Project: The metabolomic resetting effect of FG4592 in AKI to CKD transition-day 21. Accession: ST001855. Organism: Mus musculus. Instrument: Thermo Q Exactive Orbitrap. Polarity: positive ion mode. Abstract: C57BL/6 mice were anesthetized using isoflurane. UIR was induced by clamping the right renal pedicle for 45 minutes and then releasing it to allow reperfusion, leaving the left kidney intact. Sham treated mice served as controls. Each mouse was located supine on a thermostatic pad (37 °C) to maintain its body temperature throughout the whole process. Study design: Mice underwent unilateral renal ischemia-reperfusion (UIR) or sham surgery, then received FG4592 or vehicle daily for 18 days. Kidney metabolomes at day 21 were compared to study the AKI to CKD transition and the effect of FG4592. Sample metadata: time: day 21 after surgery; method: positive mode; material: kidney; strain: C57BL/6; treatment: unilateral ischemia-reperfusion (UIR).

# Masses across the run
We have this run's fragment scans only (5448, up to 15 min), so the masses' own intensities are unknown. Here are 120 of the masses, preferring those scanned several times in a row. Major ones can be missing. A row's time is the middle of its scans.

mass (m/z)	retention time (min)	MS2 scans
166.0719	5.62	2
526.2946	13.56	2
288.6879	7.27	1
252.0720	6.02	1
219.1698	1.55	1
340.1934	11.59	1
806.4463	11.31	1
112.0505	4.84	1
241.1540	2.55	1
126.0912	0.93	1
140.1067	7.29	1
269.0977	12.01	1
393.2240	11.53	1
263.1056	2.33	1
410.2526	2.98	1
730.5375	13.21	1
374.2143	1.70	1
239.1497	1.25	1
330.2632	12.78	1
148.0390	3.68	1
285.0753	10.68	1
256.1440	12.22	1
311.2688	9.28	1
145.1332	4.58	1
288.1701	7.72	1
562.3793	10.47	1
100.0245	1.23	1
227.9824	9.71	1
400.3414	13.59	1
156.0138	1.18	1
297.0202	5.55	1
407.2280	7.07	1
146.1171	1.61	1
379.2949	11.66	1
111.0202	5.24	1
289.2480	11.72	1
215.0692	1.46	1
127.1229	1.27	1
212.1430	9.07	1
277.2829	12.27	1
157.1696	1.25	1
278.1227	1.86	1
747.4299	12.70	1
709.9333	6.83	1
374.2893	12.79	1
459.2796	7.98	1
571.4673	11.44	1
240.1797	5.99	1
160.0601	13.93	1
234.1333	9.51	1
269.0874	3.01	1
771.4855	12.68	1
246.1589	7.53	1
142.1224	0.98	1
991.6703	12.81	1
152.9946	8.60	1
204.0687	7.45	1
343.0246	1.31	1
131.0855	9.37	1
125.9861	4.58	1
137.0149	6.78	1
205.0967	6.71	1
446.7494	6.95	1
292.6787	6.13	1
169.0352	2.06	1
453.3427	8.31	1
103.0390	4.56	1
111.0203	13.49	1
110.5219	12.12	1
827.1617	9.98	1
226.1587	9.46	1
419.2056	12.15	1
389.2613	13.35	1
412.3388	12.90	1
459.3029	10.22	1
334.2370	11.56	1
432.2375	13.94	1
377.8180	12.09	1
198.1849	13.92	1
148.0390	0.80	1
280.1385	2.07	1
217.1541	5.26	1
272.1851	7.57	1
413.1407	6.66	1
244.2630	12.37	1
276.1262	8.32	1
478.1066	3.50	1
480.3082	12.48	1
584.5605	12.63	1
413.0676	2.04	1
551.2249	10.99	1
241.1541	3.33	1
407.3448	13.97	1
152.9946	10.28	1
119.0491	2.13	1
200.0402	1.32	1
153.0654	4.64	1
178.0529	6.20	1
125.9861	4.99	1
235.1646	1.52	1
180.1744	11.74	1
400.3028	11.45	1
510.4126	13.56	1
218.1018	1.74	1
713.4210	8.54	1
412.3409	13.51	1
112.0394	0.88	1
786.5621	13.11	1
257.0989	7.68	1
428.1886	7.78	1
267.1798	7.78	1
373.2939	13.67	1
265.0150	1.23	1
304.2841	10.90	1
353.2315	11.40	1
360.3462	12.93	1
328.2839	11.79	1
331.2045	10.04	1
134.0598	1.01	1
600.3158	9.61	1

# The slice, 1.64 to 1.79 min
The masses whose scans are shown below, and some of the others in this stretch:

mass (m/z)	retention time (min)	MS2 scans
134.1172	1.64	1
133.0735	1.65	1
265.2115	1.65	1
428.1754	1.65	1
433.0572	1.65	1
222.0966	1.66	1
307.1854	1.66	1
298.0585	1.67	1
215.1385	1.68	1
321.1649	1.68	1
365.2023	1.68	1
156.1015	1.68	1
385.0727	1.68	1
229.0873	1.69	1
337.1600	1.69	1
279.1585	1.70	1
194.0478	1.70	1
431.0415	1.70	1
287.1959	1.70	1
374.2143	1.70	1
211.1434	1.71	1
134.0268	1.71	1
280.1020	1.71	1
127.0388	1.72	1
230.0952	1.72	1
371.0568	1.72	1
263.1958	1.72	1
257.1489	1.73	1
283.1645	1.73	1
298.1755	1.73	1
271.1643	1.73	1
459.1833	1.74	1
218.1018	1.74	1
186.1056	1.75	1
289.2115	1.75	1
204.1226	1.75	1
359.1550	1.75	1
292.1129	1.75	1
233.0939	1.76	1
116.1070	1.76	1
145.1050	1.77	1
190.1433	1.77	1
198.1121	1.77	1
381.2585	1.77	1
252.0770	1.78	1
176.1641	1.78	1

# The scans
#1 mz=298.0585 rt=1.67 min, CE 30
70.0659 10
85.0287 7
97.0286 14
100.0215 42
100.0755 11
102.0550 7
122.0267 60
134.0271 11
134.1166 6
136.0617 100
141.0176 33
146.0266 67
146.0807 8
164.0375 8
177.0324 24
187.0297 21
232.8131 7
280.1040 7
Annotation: Mass differences fit C6H8O6 to 122.0267. Low-mass fragments fit 136.0617 C5H6N5+, 102.0550 C4H8NO2+, 100.0755 C5H10NO+, 97.0286 C5H5O2+, 85.0287 C4H5O2+. Commonly read as 136.0617 (protonated adenine), though other structures fit.

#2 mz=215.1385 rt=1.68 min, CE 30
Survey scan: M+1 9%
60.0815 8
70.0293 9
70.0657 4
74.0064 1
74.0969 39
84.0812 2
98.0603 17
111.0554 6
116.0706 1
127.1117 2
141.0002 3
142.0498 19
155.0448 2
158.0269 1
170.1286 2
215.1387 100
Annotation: Peaks explained: 142.0498 C6H8NO3+, 74.0969 C4H12N+. Ion formula probably C10H19N2O3+.

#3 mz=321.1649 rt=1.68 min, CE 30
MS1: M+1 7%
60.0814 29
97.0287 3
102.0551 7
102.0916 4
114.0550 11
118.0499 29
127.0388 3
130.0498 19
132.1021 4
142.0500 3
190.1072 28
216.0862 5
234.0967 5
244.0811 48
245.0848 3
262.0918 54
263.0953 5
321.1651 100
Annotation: Assigned ions: 262.0918 C10H16NO7+, 244.0811 C10H14NO6+, 190.1072 C8H16NO4+, 130.0498 C5H8NO3+, 118.0499 C4H8NO3+, 60.0814 C3H10N+. Composition C13H25N2O7+; not identified further.

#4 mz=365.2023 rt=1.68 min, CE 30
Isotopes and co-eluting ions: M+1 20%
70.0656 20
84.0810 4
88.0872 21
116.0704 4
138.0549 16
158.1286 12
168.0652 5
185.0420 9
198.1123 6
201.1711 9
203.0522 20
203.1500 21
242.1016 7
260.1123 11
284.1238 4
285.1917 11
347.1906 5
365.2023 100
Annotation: Mass differences fit C6H10O5 to 203.1500. Low-mass fragments fit 158.1286 C7H16N3O+, 138.0549 C7H8NO2+, 88.0872 C3H10N3+, 84.0810 C5H10N+, 70.0656 C4H8N+. Commonly read as 84.0810 (lysine or pipecolate immonium), 70.0656 (proline immonium), though other structures fit.

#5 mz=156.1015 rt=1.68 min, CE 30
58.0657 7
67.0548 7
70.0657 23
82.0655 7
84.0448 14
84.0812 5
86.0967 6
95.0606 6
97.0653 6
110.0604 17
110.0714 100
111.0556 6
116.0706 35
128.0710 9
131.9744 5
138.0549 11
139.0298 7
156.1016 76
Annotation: Ion formula probably C8H14NO2+. The spectrum may be mixed.

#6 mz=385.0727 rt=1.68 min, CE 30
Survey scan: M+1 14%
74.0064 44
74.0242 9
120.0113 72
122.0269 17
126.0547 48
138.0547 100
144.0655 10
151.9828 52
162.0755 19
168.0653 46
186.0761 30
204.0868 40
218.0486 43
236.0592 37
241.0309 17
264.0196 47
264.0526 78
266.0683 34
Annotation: Assigned ions: 168.0653 C8H10NO3+, 138.0547 C7H8NO2+, 126.0547 C6H8NO2+, 120.0113 C3H6NO2S+. Ion C12H21N2O8S2+, likely [M+H]+ of C12H20N2O8S2; structure open.

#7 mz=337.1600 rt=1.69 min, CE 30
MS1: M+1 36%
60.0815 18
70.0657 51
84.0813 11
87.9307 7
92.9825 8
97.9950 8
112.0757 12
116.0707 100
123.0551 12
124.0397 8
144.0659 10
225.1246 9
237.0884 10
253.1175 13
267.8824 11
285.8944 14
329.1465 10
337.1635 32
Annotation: Low-mass fragments fit 123.0551 C6H7N2O+, 116.0707 C5H10NO2+, 112.0757 C6H10NO+, 84.0813 C5H10N+, 70.0657 C4H8N+. Commonly read as 70.0657 (proline immonium), though other structures fit.

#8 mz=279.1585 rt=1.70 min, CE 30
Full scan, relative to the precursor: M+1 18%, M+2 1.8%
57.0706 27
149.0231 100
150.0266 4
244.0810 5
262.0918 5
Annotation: [M+H]+ of C16H22O4; a weak lead is Dibutyl phthalate, CCCCOC(=O)c1ccccc1C(=O)OCCCC or something close to it. Class: Benzene and substituted derivatives.

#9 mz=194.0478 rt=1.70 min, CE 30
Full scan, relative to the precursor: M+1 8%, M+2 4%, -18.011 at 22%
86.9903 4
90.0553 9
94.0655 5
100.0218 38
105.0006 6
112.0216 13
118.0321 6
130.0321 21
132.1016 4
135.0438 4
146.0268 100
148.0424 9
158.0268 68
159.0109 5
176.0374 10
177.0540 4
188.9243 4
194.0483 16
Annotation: Fragment formulas: 158.0268 C6H8NO2S+, 146.0268 C5H8NO2S+. Ion C6H12NO4S+, likely [M+H]+ of C6H11NO4S; structure open. Class: Carboxylic acids and derivatives.
Ranked candidates for C6H11NO4S [M+H]+: 2-(1,2-dihydroxyethyl)-1,3-thiazolidine-4-carboxylic acid, O=C(O)C1CSC(C(O)CO)N1, p=0.11 | none of these, p=0.89

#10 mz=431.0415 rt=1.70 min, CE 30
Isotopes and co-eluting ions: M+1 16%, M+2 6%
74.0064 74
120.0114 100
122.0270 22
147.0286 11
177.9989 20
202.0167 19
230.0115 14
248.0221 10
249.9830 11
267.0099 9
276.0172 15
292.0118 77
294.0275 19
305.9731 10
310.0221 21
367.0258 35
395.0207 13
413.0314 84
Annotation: Mass differences fit H2O to 413.0314, 2 H2O to 395.0207, CH2O2 + H2O to 367.0258. Tentative formulas, best first: C12H19N2O11S2+ 0.15; C14H16N4O8PS+ 0.15.

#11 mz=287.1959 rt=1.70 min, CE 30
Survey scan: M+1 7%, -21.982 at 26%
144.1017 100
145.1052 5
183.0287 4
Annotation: Composition C14H27N2O4+; not identified further. Class: Carboxylic acids and derivatives.

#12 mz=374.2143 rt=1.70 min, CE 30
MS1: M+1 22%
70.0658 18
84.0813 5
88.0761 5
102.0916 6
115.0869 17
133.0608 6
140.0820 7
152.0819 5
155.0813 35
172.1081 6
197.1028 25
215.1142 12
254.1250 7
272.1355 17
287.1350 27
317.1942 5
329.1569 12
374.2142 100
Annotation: Mass differences fit C2H7N to 329.1569. Low-mass fragments fit 172.1081 C7H14N3O2+, 140.0820 C6H10N3O+, 115.0869 C5H11N2O+, 102.0916 C5H12NO+, 70.0658 C4H8N+. Commonly read as 70.0658 (proline immonium), though other structures fit. Tentative formulas, best first: C14H28N7O5+ 0.08.

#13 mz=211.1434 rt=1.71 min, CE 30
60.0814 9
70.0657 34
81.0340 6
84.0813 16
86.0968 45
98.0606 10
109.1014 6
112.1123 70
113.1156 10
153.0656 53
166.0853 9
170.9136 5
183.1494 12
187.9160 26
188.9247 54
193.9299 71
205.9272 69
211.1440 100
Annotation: Fragment formulas: 153.0656 C7H9N2O2+, 112.1123 C7H14N+, 86.0968 C5H12N+, 70.0657 C4H8N+. Ion formula probably C11H19N2O2+. The spectrum may be mixed.
Ranked candidates for C11H18N2O2 [M+H]+: Cyclo(proline-leucine), CC(C)CC1NC(=O)C2CCCN2C1=O, p=0.10 | none of these, p=0.90

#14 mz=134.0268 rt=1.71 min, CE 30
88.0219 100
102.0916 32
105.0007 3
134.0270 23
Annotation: Mass differences fit CH2O2 to 88.0219. Likely Thiazolidine-4-carboxylic acid, O=C(O)C1CSCN1 (C4H7NO2S, [M+H]+). The spectrum may be mixed.
Ranked candidates for C4H7NO2S [M+H]+: Thiazolidine-4-carboxylic acid, O=C(O)C1CSCN1, p=0.82 | none of these, p=0.18

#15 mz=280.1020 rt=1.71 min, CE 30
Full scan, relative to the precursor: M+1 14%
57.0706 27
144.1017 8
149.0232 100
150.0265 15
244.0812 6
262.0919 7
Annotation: Peaks explained: 149.0232 C8H5O3+, 144.1017 C7H14NO2+, 57.0706 C4H9+. Ion formula probably C10H18NO8+.

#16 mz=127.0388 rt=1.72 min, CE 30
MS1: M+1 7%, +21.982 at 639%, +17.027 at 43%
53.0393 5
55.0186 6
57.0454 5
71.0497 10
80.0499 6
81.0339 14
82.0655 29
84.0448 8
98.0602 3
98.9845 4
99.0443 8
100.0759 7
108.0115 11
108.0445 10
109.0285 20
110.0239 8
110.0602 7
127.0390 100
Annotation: Mass differences fit H2O to 109.0285, CO to 99.0443, CH2O2 to 81.0339, C2H2O3 to 53.0393. Fragment formulas: 109.0285 C6H5O2+, 99.0443 C5H7O2+, 81.0339 C5H5O+, 71.0497 C4H7O+. Composition C6H7O3+; not identified further.

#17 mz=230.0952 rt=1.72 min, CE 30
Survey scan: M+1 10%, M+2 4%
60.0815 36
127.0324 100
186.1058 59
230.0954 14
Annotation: Peaks explained: 186.1058 C8H16N3S+, 127.0324 C5H7N2S+, 60.0815 C3H10N+. Composition C9H16N3O2S+; not identified further. Class: Carboxylic acids and derivatives.

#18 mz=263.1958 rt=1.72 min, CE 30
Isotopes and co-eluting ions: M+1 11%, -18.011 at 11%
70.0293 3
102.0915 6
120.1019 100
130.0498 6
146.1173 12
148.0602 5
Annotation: Composition C12H27N2O4+; not identified further. This scan alone may not settle the call.

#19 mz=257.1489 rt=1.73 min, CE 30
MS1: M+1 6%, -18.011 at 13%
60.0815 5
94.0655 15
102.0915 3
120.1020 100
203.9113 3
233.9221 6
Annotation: Ion formula probably C12H21N2O4+. This ion alone may not settle the call.

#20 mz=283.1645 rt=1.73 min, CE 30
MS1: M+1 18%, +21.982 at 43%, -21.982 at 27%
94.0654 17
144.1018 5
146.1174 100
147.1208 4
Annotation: Tentative formulas, best first: C14H23N2O4+ 0.88. If right, neutral C14H22N2O4, [M+H]+. Assuming C14H23N2O4+: peaks explained: 146.1174 C7H16NO2+, 144.1018 C7H14NO2+, 94.0654 C6H8N+.

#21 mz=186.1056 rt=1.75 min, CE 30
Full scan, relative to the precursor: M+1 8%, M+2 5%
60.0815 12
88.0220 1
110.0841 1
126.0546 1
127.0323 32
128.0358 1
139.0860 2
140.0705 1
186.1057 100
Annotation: Peaks explained: 127.0323 C5H7N2S+, 60.0815 C3H10N+. Composition C8H16N3S+; not identified further. May be an in-source fragment.

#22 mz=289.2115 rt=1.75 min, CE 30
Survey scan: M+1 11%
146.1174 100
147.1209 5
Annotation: Composition C14H29N2O4+; not identified further. Class: Carboxylic acids and derivatives.

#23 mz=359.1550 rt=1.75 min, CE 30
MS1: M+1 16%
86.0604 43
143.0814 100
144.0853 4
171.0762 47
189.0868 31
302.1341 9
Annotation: Fragment formulas: 302.1341 C12H20N3O6+, 189.0868 C7H13N2O4+, 171.0762 C7H11N2O3+, 143.0814 C6H11N2O2+, 86.0604 C4H8NO+. Ion C14H23N4O7+, likely [M+H]+ of C14H22N4O7; structure open.
Ranked candidates for C14H22N4O7 [M+H]+: NCC(=O)N1CC(O)CC1C(=O)N1CC(O)CC1C(=O)NCC(=O)O (in silico), p=0.17 | none of these, p=0.83

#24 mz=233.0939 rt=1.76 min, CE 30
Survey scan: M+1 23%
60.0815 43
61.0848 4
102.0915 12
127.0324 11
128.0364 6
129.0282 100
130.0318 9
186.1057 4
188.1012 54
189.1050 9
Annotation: Low-mass fragments fit 102.0915 C5H12NO+.

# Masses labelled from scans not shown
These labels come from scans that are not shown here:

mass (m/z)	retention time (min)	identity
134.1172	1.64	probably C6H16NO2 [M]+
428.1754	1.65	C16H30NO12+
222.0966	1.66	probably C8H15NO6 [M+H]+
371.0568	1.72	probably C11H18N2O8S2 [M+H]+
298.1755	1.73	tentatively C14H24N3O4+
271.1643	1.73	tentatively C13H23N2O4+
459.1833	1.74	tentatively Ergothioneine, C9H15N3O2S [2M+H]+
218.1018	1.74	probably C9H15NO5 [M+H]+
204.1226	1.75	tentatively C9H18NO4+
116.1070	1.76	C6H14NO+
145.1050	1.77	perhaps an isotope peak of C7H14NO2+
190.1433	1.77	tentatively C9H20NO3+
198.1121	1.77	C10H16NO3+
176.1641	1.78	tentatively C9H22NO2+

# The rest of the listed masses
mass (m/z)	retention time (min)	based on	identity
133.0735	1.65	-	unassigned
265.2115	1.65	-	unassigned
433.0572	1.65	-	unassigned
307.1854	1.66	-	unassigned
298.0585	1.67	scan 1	unassigned
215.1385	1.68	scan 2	tentatively C10H19N2O3+
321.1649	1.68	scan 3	C13H25N2O7+
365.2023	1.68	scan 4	unassigned
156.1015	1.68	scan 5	tentatively C8H14NO2+ (the spectrum may be mixed)
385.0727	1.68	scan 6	probably C12H20N2O8S2 [M+H]+
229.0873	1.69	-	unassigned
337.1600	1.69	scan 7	unassigned
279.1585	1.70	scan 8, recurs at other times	tentatively Dibutyl phthalate or an isomer, C16H22O4 [M+H]+, usually a lab contaminant (perhaps background, or a peak's tail)
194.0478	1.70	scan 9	probably C6H11NO4S [M+H]+
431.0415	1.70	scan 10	unassigned
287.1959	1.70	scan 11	C14H27N2O4+
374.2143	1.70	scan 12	unassigned
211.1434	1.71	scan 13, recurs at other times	tentatively C11H19N2O2+ (the spectrum may be mixed) (perhaps background, or a peak's tail)
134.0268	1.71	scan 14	likely Thiazolidine-4-carboxylic acid, C4H7NO2S [M+H]+ (the spectrum may be mixed)
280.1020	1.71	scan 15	tentatively C10H18NO8+
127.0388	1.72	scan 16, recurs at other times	probably C6H7O3+ (perhaps background, or a peak's tail)
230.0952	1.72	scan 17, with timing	probably [M+H]+ of the molecule that gives 459.1833 (tentatively Ergothioneine)
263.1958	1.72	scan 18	probably C12H27N2O4+
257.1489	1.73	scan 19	tentatively C12H21N2O4+
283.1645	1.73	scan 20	unassigned
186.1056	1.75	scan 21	C8H16N3S+
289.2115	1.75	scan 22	C14H29N2O4+
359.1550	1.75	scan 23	probably C14H22N4O7 [M+H]+
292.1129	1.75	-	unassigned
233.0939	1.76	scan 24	unassigned
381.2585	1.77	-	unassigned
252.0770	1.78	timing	probably [M+Na]+ of the molecule that gives 459.1833 (tentatively Ergothioneine)

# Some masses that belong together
- At 1.74 min, 3 masses probably come from one molecule, tentatively Ergothioneine (C9H15N3O2S): 459.1833 [2M+H]+, 230.0952 [M+H]+ and 252.0770 [M+Na]+.